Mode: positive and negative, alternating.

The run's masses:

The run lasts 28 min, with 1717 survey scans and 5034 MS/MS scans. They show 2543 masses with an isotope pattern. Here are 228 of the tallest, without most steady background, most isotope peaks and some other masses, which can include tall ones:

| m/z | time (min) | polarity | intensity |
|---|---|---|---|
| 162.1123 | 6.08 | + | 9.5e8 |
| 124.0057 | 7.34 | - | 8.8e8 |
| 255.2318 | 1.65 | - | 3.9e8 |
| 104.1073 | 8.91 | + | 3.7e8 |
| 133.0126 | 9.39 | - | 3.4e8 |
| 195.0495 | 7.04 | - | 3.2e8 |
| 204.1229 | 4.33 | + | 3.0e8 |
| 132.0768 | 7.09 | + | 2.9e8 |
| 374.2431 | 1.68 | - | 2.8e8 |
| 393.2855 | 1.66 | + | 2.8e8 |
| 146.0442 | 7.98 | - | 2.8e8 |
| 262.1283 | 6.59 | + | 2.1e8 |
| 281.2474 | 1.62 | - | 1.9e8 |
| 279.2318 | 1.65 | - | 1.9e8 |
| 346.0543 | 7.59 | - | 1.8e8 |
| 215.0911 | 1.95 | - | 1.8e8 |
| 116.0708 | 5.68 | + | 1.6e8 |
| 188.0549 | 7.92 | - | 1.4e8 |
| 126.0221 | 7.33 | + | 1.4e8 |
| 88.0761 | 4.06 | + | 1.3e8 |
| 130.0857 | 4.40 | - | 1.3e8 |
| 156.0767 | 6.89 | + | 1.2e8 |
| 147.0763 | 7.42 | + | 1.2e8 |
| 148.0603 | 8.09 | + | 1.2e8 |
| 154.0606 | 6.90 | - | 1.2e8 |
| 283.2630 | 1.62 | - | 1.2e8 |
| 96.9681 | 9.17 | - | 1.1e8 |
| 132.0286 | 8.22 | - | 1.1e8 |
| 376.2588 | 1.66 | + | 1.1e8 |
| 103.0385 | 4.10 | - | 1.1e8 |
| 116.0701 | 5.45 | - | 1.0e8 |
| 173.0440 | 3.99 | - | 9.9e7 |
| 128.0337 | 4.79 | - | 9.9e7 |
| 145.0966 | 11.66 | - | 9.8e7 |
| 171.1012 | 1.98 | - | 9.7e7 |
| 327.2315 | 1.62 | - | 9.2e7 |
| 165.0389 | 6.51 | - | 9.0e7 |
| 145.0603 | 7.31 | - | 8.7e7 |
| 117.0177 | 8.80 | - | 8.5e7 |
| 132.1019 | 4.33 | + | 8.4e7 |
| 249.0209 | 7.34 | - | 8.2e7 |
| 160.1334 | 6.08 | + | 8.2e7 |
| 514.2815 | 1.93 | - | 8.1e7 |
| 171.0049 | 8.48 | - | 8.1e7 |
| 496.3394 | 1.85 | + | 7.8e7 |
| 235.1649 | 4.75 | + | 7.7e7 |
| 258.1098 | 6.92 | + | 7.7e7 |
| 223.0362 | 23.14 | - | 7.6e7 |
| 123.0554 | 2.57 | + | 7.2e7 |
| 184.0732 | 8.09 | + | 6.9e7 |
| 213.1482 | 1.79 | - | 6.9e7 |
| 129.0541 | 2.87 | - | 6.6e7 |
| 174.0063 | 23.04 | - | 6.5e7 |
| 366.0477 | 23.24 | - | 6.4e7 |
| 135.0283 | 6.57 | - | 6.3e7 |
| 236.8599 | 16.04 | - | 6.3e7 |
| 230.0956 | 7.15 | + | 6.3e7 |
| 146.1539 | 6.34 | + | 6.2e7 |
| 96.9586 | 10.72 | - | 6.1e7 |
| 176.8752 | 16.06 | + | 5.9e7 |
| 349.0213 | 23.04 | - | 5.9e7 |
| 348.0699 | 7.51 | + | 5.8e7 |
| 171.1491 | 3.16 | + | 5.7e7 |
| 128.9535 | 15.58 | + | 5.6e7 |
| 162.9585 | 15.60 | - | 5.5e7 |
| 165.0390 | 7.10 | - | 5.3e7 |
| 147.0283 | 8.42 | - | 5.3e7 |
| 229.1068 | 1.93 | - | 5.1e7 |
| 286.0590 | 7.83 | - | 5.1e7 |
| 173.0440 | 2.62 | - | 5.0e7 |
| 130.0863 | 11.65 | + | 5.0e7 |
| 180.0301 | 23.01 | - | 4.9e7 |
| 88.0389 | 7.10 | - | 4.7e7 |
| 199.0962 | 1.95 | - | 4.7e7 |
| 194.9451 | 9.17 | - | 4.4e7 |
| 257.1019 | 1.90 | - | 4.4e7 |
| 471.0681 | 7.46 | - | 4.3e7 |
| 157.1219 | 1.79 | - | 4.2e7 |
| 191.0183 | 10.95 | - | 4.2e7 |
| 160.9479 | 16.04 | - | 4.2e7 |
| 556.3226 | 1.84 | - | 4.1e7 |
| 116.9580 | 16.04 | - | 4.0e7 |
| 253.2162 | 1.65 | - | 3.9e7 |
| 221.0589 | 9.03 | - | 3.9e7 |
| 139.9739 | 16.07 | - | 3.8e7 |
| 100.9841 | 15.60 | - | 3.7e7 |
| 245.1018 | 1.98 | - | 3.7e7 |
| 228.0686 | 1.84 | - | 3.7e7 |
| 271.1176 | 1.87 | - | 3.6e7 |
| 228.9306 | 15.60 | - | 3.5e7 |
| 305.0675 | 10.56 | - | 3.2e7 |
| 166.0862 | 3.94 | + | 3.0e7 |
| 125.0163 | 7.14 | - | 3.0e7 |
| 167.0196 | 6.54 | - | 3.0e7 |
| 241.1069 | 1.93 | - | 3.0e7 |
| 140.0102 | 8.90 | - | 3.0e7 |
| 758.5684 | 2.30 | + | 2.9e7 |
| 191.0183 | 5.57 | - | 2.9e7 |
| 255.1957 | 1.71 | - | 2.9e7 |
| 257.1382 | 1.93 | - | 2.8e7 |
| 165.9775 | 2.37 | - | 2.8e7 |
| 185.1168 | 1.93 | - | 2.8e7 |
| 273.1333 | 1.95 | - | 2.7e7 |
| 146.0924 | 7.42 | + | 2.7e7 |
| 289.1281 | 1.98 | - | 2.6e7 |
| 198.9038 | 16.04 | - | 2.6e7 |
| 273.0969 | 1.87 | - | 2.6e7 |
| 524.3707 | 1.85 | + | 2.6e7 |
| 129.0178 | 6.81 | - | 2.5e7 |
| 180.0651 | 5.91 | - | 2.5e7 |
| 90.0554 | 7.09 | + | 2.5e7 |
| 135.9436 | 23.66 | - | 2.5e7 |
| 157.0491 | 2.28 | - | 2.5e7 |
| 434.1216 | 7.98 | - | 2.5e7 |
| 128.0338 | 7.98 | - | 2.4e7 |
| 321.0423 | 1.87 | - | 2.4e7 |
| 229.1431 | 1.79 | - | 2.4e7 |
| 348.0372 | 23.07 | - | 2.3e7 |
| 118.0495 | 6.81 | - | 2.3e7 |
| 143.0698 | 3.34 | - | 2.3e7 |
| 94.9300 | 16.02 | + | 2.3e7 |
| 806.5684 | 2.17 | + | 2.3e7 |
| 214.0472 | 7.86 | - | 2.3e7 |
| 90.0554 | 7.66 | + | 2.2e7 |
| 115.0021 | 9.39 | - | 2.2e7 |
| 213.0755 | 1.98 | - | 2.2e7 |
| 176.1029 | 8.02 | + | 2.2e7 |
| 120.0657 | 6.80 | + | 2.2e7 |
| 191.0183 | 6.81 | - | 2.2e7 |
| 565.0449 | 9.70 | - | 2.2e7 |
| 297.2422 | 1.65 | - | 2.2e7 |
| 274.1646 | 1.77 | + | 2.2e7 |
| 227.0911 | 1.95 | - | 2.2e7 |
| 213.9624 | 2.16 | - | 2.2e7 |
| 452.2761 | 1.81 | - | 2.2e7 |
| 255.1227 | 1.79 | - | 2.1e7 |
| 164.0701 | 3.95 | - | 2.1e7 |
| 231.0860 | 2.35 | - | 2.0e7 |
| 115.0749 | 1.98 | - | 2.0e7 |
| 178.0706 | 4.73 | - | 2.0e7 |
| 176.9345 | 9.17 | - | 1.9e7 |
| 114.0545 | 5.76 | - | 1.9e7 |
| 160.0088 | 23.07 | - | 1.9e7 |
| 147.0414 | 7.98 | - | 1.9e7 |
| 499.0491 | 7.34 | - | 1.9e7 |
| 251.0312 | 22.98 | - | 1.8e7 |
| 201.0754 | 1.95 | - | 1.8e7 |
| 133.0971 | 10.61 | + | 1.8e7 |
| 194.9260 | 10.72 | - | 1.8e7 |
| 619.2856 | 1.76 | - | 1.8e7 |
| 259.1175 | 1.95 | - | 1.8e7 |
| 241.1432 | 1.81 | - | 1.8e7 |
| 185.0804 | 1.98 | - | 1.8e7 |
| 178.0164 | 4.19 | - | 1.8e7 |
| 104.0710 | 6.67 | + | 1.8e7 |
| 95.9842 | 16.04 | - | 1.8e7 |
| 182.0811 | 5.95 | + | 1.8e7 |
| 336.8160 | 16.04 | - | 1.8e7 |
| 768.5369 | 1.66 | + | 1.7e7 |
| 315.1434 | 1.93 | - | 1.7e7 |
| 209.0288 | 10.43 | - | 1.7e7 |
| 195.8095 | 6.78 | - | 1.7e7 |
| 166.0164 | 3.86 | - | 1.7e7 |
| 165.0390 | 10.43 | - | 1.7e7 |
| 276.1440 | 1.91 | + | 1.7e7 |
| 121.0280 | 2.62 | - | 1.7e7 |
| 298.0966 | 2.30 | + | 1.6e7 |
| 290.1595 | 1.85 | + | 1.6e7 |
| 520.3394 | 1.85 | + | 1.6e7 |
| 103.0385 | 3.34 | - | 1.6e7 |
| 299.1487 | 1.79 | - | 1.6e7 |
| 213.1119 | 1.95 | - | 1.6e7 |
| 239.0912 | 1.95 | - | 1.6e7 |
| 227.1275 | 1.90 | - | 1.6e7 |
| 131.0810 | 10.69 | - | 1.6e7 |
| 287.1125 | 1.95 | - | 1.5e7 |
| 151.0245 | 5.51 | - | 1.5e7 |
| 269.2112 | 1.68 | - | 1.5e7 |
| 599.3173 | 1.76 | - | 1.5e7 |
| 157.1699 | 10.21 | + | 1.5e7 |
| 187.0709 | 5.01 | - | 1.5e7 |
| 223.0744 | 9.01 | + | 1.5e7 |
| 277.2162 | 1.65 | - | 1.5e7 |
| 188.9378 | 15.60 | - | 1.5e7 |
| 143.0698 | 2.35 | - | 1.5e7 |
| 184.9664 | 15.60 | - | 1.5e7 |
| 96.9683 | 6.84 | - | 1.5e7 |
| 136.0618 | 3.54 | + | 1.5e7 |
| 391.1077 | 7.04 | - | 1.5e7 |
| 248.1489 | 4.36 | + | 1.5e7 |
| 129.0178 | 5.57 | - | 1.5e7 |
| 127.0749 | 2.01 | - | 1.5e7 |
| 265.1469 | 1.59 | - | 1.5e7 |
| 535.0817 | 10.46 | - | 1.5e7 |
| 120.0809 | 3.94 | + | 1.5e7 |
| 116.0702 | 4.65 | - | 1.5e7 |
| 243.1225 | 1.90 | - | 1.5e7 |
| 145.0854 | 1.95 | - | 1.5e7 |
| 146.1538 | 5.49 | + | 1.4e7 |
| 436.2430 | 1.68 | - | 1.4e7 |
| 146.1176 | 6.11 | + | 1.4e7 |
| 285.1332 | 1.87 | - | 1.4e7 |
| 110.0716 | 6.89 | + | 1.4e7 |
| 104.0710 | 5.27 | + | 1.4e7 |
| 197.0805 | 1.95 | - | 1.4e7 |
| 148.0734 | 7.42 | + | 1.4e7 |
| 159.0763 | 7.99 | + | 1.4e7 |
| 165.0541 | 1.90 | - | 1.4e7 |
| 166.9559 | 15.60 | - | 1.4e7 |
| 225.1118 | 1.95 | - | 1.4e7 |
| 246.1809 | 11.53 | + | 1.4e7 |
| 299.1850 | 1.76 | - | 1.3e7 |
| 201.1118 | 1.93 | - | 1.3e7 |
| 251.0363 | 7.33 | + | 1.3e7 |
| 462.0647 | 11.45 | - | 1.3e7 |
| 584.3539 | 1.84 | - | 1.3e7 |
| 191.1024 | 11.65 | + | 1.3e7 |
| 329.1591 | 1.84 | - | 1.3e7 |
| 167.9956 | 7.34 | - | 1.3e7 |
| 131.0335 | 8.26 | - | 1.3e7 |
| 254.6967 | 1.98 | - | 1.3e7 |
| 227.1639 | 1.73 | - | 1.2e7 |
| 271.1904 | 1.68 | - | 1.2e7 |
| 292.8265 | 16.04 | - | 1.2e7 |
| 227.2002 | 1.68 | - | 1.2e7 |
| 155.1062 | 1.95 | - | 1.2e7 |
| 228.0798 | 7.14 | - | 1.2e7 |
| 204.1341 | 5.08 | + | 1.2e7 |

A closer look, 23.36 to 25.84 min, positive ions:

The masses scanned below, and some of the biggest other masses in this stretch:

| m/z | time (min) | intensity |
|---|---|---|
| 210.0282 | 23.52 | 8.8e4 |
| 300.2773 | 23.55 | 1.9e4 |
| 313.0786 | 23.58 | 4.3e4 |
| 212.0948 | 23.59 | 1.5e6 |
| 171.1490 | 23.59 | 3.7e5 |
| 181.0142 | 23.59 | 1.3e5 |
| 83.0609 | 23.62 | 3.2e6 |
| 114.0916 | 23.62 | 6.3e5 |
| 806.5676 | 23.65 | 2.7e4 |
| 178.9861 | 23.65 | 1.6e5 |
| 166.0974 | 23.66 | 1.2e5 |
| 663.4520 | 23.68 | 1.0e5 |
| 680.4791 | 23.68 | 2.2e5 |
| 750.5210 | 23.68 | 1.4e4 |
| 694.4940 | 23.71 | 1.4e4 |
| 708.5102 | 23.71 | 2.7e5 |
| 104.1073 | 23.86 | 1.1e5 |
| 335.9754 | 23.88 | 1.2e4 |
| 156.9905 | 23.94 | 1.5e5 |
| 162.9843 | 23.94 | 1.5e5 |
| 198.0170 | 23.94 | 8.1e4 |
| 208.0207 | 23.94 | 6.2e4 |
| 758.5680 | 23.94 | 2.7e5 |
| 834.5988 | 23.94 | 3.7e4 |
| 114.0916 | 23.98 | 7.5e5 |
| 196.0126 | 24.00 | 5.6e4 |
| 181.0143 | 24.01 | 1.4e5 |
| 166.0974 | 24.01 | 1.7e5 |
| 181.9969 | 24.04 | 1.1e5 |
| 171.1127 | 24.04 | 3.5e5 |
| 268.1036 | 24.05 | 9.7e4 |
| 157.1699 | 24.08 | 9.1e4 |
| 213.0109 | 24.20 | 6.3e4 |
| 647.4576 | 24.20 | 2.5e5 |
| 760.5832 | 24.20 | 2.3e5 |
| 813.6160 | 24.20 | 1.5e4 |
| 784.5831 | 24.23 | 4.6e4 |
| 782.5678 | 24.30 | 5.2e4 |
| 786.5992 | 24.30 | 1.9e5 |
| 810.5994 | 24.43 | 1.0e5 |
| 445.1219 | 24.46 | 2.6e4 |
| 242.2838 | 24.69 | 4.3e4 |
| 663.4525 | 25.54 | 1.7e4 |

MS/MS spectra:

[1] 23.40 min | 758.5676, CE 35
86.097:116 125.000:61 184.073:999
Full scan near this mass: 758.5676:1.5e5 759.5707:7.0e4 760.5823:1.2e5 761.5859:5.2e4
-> PC 34:2, C42H80NO8P, [M+H]+; phosphatidylcholine by its class-specific fragments.
Peak formulas, by exact mass: m/z 184.073 C5H15NO4P+ | m/z 125.000 C2H6O4P+ | m/z 86.097 C5H12N+

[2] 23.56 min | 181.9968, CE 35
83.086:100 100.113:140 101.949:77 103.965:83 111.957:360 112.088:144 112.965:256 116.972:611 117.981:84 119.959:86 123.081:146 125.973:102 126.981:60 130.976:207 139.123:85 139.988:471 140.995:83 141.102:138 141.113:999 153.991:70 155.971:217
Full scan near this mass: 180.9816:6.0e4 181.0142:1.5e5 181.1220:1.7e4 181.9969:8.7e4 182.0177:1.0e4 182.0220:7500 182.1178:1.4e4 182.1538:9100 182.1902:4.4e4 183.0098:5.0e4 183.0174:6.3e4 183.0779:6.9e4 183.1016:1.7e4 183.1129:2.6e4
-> Likely nickel adduct ion: NiC4H9N2ONa+. The spectrum may be mixed.

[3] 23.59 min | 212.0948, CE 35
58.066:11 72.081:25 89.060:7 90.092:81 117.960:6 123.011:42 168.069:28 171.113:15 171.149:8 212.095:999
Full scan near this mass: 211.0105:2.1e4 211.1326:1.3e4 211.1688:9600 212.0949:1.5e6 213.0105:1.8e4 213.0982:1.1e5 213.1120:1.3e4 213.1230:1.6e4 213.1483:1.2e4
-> Ion formula C7H18NO4S+; adduct and structure open. Likely class: Organic sulfonic acids and derivatives.
Peak formulas, by exact mass: m/z 212.095 C7H18NO4S+ precursor | m/z 168.069 C5H14NO3S+ | m/z 123.011 C3H7O3S+ | m/z 90.092 C4H12NO+ | m/z 89.060 C4H9O2+ | m/z 72.081 C4H10N+ | m/z 58.066 C3H8N+

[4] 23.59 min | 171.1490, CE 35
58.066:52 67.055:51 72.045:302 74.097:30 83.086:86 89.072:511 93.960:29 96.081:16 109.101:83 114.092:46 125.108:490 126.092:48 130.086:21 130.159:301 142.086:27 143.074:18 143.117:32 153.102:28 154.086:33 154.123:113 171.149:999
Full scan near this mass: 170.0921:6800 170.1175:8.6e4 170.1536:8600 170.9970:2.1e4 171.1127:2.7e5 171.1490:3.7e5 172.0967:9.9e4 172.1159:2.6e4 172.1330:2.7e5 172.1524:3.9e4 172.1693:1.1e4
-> Ion C9H19N2O+, likely [M+H]+ of C9H18N2O; structure open.
Peak formulas, by exact mass: m/z 171.149 C9H19N2O+ precursor | m/z 154.123 C9H16NO+ | m/z 143.117 C7H15N2O+ | m/z 126.092 C7H12NO+ | m/z 125.108 C7H13N2+ | m/z 114.092 C6H12NO+ | m/z 109.101 C8H13+ | m/z 89.072 C3H9N2O+ | m/z 83.086 C6H11+ | m/z 74.097 C4H12N+ | m/z 72.045 C3H6NO+ | m/z 67.055 C5H7+ | m/z 58.066 C3H8N+

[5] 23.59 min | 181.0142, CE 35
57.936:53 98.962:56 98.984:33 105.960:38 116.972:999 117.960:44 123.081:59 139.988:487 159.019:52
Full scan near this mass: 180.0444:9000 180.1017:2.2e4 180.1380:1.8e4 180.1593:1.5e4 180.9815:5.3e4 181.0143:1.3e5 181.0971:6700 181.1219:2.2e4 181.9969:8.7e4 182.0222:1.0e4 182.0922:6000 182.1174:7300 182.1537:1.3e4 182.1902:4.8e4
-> Likely inorganic or metal-containing ion.

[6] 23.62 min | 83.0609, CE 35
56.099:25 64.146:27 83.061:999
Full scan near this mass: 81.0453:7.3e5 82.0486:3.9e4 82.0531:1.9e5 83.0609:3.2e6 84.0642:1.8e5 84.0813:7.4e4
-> Best ion formula, uncertain: C4H7N2+. This ion alone may not settle the call.

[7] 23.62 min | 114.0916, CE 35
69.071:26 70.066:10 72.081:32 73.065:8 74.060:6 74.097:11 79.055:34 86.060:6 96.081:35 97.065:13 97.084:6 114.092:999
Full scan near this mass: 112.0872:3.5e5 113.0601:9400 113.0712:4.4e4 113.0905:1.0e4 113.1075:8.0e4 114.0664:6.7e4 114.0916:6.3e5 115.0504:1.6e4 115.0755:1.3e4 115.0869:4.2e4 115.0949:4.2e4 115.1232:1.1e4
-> Ion formula C6H12NO+; adduct and structure open.
Peak formulas, by exact mass: m/z 114.092 C6H12NO+ precursor | m/z 97.065 C6H9O+ | m/z 96.081 C6H10N+ | m/z 86.060 C4H8NO+ | m/z 79.055 C6H7+ | m/z 74.060 C3H8NO+ | m/z 73.065 C4H9O+ | m/z 72.081 C4H10N+ | m/z 70.066 C4H8N+ | m/z 69.071 C5H9+

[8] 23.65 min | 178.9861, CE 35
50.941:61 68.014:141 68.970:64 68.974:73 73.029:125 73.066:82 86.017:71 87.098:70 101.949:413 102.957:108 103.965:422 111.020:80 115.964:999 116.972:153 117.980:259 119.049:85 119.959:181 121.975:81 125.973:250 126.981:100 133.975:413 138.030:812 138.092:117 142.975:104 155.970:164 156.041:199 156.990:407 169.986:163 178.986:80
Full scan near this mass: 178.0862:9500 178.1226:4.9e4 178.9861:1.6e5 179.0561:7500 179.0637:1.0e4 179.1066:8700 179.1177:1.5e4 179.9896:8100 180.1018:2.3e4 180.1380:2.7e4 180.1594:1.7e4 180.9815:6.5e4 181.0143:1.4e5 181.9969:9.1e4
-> Likely inorganic or metal-containing ion.

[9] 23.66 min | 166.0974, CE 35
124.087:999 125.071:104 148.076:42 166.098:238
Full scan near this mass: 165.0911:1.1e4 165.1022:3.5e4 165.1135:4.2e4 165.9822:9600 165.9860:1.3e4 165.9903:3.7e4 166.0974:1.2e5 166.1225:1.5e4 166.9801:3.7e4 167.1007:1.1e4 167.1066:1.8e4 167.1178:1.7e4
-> Ion C8H12N3O+, likely [M+H]+ of C8H11N3O; structure open. Likely class: Organonitrogen compounds.
Ranked candidates for C8H11N3O [M+H]+: N-(2,5-dimethylpyrimidin-4-yl)acetamide, CC(=O)Nc1nc(C)ncc1C (in silico): 0.08 | N-(2,6-dimethylpyrimidin-4-yl)acetamide, CC(=O)Nc1cc(C)nc(C)n1 (in silico): 0.06 | N-(4,6-dimethylpyrimidin-2-yl)acetamide, CC(=O)Nc1nc(C)cc(C)n1: 0.06 | not listed: 0.80
Peak formulas, by exact mass: m/z 166.098 C8H12N3O+ precursor | m/z 125.071 C6H9N2O+ | m/z 124.087 C6H10N3+

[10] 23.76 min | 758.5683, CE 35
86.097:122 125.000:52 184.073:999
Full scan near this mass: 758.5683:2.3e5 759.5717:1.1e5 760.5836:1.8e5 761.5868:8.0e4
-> Lipid PC 34:2 (C42H80NO8P, [M+H]+); chains and positions are not fixed.
Peak formulas, by exact mass: m/z 184.073 C5H15NO4P+ | m/z 125.000 C2H6O4P+ | m/z 86.097 C5H12N+

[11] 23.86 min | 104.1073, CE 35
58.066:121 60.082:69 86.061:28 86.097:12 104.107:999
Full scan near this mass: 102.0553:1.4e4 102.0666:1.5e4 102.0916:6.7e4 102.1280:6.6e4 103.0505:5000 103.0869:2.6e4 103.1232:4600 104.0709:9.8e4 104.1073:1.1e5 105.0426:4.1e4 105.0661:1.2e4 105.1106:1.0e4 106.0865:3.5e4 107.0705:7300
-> Ion formula C5H14NO+; adduct and structure open. Likely class: Organonitrogen compounds. A better scan would help confirm this.
Peak formulas, by exact mass: m/z 104.107 C5H14NO+ precursor | m/z 86.097 C5H12N+ | m/z 60.082 C3H10N+ | m/z 58.066 C3H8N+

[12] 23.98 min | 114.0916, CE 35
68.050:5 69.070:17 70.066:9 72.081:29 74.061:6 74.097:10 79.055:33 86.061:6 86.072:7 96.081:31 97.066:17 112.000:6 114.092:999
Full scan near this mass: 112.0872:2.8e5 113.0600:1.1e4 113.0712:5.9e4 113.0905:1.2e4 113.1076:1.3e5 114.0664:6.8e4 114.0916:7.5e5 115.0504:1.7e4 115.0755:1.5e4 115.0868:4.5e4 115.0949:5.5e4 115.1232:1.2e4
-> Ion formula C6H12NO+; adduct and structure open.
Peak formulas, by exact mass: m/z 114.092 C6H12NO+ precursor | m/z 97.066 C6H9O+ | m/z 96.081 C6H10N+ | m/z 86.061 C4H8NO+ | m/z 79.055 C6H7+ | m/z 74.061 C3H8NO+ | m/z 72.081 C4H10N+ | m/z 70.066 C4H8N+ | m/z 69.070 C5H9+ | m/z 68.050 C4H6N+

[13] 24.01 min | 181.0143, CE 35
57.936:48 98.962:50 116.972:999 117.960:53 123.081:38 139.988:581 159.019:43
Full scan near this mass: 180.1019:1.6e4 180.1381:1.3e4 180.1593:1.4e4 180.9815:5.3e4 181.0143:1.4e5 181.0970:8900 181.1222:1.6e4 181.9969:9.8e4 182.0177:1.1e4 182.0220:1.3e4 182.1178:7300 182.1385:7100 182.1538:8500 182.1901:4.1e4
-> Likely inorganic or metal-containing ion.

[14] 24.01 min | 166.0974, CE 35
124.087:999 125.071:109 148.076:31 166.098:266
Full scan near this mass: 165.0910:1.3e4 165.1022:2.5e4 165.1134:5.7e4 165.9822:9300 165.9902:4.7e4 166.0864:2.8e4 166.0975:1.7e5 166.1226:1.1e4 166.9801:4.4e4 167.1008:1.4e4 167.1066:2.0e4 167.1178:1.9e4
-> Ion C8H12N3O+, likely [M+H]+ of C8H11N3O; structure open. Likely class: Organonitrogen compounds.
Ranked candidates for C8H11N3O [M+H]+: N-(2,5-dimethylpyrimidin-4-yl)acetamide, CC(=O)Nc1nc(C)ncc1C (in silico): 0.08 | N-(2,6-dimethylpyrimidin-4-yl)acetamide, CC(=O)Nc1cc(C)nc(C)n1 (in silico): 0.06 | N-(4,6-dimethylpyrimidin-2-yl)acetamide, CC(=O)Nc1nc(C)cc(C)n1: 0.06 | not listed: 0.80
Peak formulas, by exact mass: m/z 166.098 C8H12N3O+ precursor | m/z 125.071 C6H9N2O+ | m/z 124.087 C6H10N3+

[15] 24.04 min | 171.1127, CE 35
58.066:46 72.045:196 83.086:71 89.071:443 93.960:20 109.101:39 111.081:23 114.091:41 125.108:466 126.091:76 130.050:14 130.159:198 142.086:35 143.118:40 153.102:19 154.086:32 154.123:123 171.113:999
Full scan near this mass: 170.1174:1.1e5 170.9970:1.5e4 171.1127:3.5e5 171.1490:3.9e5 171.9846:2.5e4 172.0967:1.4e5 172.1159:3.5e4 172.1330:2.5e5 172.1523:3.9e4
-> Ion formula C8H15N2O2+; adduct and structure open.
Ranked candidates for C8H14N2O2 [M+H]+: 2-methyl-5-propan-2-yl-2,5-dihydropyrazine-3,6-diol, CC1N=C(O)C(C(C)C)N=C1O: 0.08 | 1,5-diazecane-2,6-dione, O=C1CCCCNC(=O)CCN1: 0.05 | not listed: 0.87
Peak formulas, by exact mass: m/z 171.113 C8H15N2O2+ precursor | m/z 154.086 C8H12NO2+ | m/z 153.102 C8H13N2O+ | m/z 143.118 C7H15N2O+ | m/z 142.086 C7H12NO2+ | m/z 126.091 C7H12NO+ | m/z 125.108 C7H13N2+ | m/z 114.091 C6H12NO+ | m/z 111.081 C7H11O+ | m/z 89.071 C3H9N2O+ | m/z 83.086 C6H11+ | m/z 72.045 C3H6NO+ | m/z 58.066 C3H8N+

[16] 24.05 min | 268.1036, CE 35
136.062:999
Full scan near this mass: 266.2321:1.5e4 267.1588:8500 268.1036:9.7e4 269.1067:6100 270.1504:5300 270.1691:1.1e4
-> Ion formula C10H14N5O4+; adduct and structure open.
Ranked candidates for C10H13N5O4 [M+H]+: Adenosine, Nc1ncnc2c1ncn2C1OC(CO)C(O)C1O: 0.27 | not listed: 0.73
Peak formulas, by exact mass: m/z 136.062 C5H6N5+

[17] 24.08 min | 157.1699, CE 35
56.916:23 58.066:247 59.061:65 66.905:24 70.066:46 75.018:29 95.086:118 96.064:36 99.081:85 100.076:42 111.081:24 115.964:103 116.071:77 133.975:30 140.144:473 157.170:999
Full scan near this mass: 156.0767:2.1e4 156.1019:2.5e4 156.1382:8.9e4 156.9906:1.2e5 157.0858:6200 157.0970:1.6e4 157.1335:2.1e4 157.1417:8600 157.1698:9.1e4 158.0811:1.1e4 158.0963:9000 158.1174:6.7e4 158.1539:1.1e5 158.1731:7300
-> Best ion formula, uncertain: C9H21N2+. This spectrum alone may not be enough to confirm it. The spectrum may be mixed.
Peak formulas, by exact mass: m/z 157.170 C9H21N2+ precursor | m/z 140.144 C9H18N+ | m/z 70.066 C4H8N+ | m/z 59.061 C2H7N2+ | m/z 58.066 C3H8N+

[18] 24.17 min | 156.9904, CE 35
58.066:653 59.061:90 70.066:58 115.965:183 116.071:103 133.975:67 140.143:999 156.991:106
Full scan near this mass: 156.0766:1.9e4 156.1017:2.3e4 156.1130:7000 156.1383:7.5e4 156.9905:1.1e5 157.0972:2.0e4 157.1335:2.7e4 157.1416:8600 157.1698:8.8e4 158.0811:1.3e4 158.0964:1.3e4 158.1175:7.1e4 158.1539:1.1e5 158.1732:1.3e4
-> No confident formula. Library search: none. The spectrum may be mixed.

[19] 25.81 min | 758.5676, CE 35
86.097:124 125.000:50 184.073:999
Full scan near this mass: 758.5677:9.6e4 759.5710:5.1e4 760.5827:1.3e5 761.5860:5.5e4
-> Lipid: PC 34:2 (C42H80NO8P, [M+H]+).
Peak formulas, by exact mass: m/z 184.073 C5H15NO4P+ | m/z 125.000 C2H6O4P+ | m/z 86.097 C5H12N+

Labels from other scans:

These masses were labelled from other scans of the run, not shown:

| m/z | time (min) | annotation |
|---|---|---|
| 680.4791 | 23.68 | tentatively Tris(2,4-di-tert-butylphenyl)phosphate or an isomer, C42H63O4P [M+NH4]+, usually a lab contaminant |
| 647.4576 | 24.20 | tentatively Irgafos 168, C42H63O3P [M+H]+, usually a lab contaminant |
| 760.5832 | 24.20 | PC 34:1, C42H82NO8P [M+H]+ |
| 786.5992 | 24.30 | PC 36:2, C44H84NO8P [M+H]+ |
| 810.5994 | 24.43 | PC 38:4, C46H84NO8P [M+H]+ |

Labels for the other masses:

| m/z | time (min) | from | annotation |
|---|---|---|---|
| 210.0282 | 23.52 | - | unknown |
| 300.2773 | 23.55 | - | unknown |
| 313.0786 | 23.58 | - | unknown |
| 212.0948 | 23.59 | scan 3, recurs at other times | C7H18NO4S+ (perhaps background, or a peak's tail) |
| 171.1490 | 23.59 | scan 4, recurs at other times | probably C9H18N2O [M+H]+ (perhaps background, or a peak's tail) |
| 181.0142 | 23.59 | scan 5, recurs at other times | probably an inorganic or metal-containing ion (perhaps background, or a peak's tail) |
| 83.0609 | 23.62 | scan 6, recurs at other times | tentatively C4H7N2+ (perhaps background, or a peak's tail) |
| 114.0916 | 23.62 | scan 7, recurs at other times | C6H12NO+ (perhaps background, or a peak's tail) |
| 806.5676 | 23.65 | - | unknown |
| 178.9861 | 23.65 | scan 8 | probably an inorganic or metal-containing ion |
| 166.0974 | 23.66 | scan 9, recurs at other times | probably C8H11N3O [M+H]+ (perhaps background, or a peak's tail) |
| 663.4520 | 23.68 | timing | probably [M+H]+ of the molecule that gives 680.4791 (tentatively Tris(2,4-di-tert-butylphenyl)phosphate or an isomer), usually a lab contaminant |
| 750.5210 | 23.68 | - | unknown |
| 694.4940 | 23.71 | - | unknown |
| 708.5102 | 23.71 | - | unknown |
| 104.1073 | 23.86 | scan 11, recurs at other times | probably C5H14NO+ (perhaps background, or a peak's tail) |
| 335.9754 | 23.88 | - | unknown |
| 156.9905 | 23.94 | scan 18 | unknown |
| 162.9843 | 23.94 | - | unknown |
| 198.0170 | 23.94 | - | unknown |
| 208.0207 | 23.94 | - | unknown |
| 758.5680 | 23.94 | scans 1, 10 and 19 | PC 34:2, C42H80NO8P [M+H]+ |
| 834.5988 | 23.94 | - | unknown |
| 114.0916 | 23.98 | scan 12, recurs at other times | C6H12NO+ (perhaps background, or a peak's tail) |
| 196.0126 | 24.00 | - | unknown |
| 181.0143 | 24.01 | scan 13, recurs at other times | probably an inorganic or metal-containing ion (perhaps background, or a peak's tail) |
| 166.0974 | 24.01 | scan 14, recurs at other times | probably C8H11N3O [M+H]+ (perhaps background, or a peak's tail) |
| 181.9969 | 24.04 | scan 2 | probably a nickel adduct ion |
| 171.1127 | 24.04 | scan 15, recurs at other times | C8H15N2O2+ (perhaps background, or a peak's tail) |
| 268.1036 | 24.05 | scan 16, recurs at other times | C10H14N5O4+ (perhaps background, or a peak's tail) |
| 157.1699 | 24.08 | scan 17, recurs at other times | tentatively C9H21N2+ (the spectrum may be mixed) (perhaps background, or a peak's tail) |
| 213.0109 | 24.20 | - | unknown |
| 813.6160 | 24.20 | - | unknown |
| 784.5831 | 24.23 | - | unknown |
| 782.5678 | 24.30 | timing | probably [M+Na]+ of the molecule that gives 760.5832 (PC 34:1) |
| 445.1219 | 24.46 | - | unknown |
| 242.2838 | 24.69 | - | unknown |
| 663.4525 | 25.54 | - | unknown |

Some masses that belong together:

- At 23.68 min, 2 masses probably come from one molecule, tentatively Tris(2,4-di-tert-butylphenyl)phosphate or an isomer (C42H63O4P), usually a lab contaminant: 680.4791 [M+NH4]+ and 663.4520 [M+H]+.
- At 24.20 min, 2 masses probably come from one molecule, PC 34:1 (C42H82NO8P): 760.5832 [M+H]+ and 782.5678 [M+Na]+.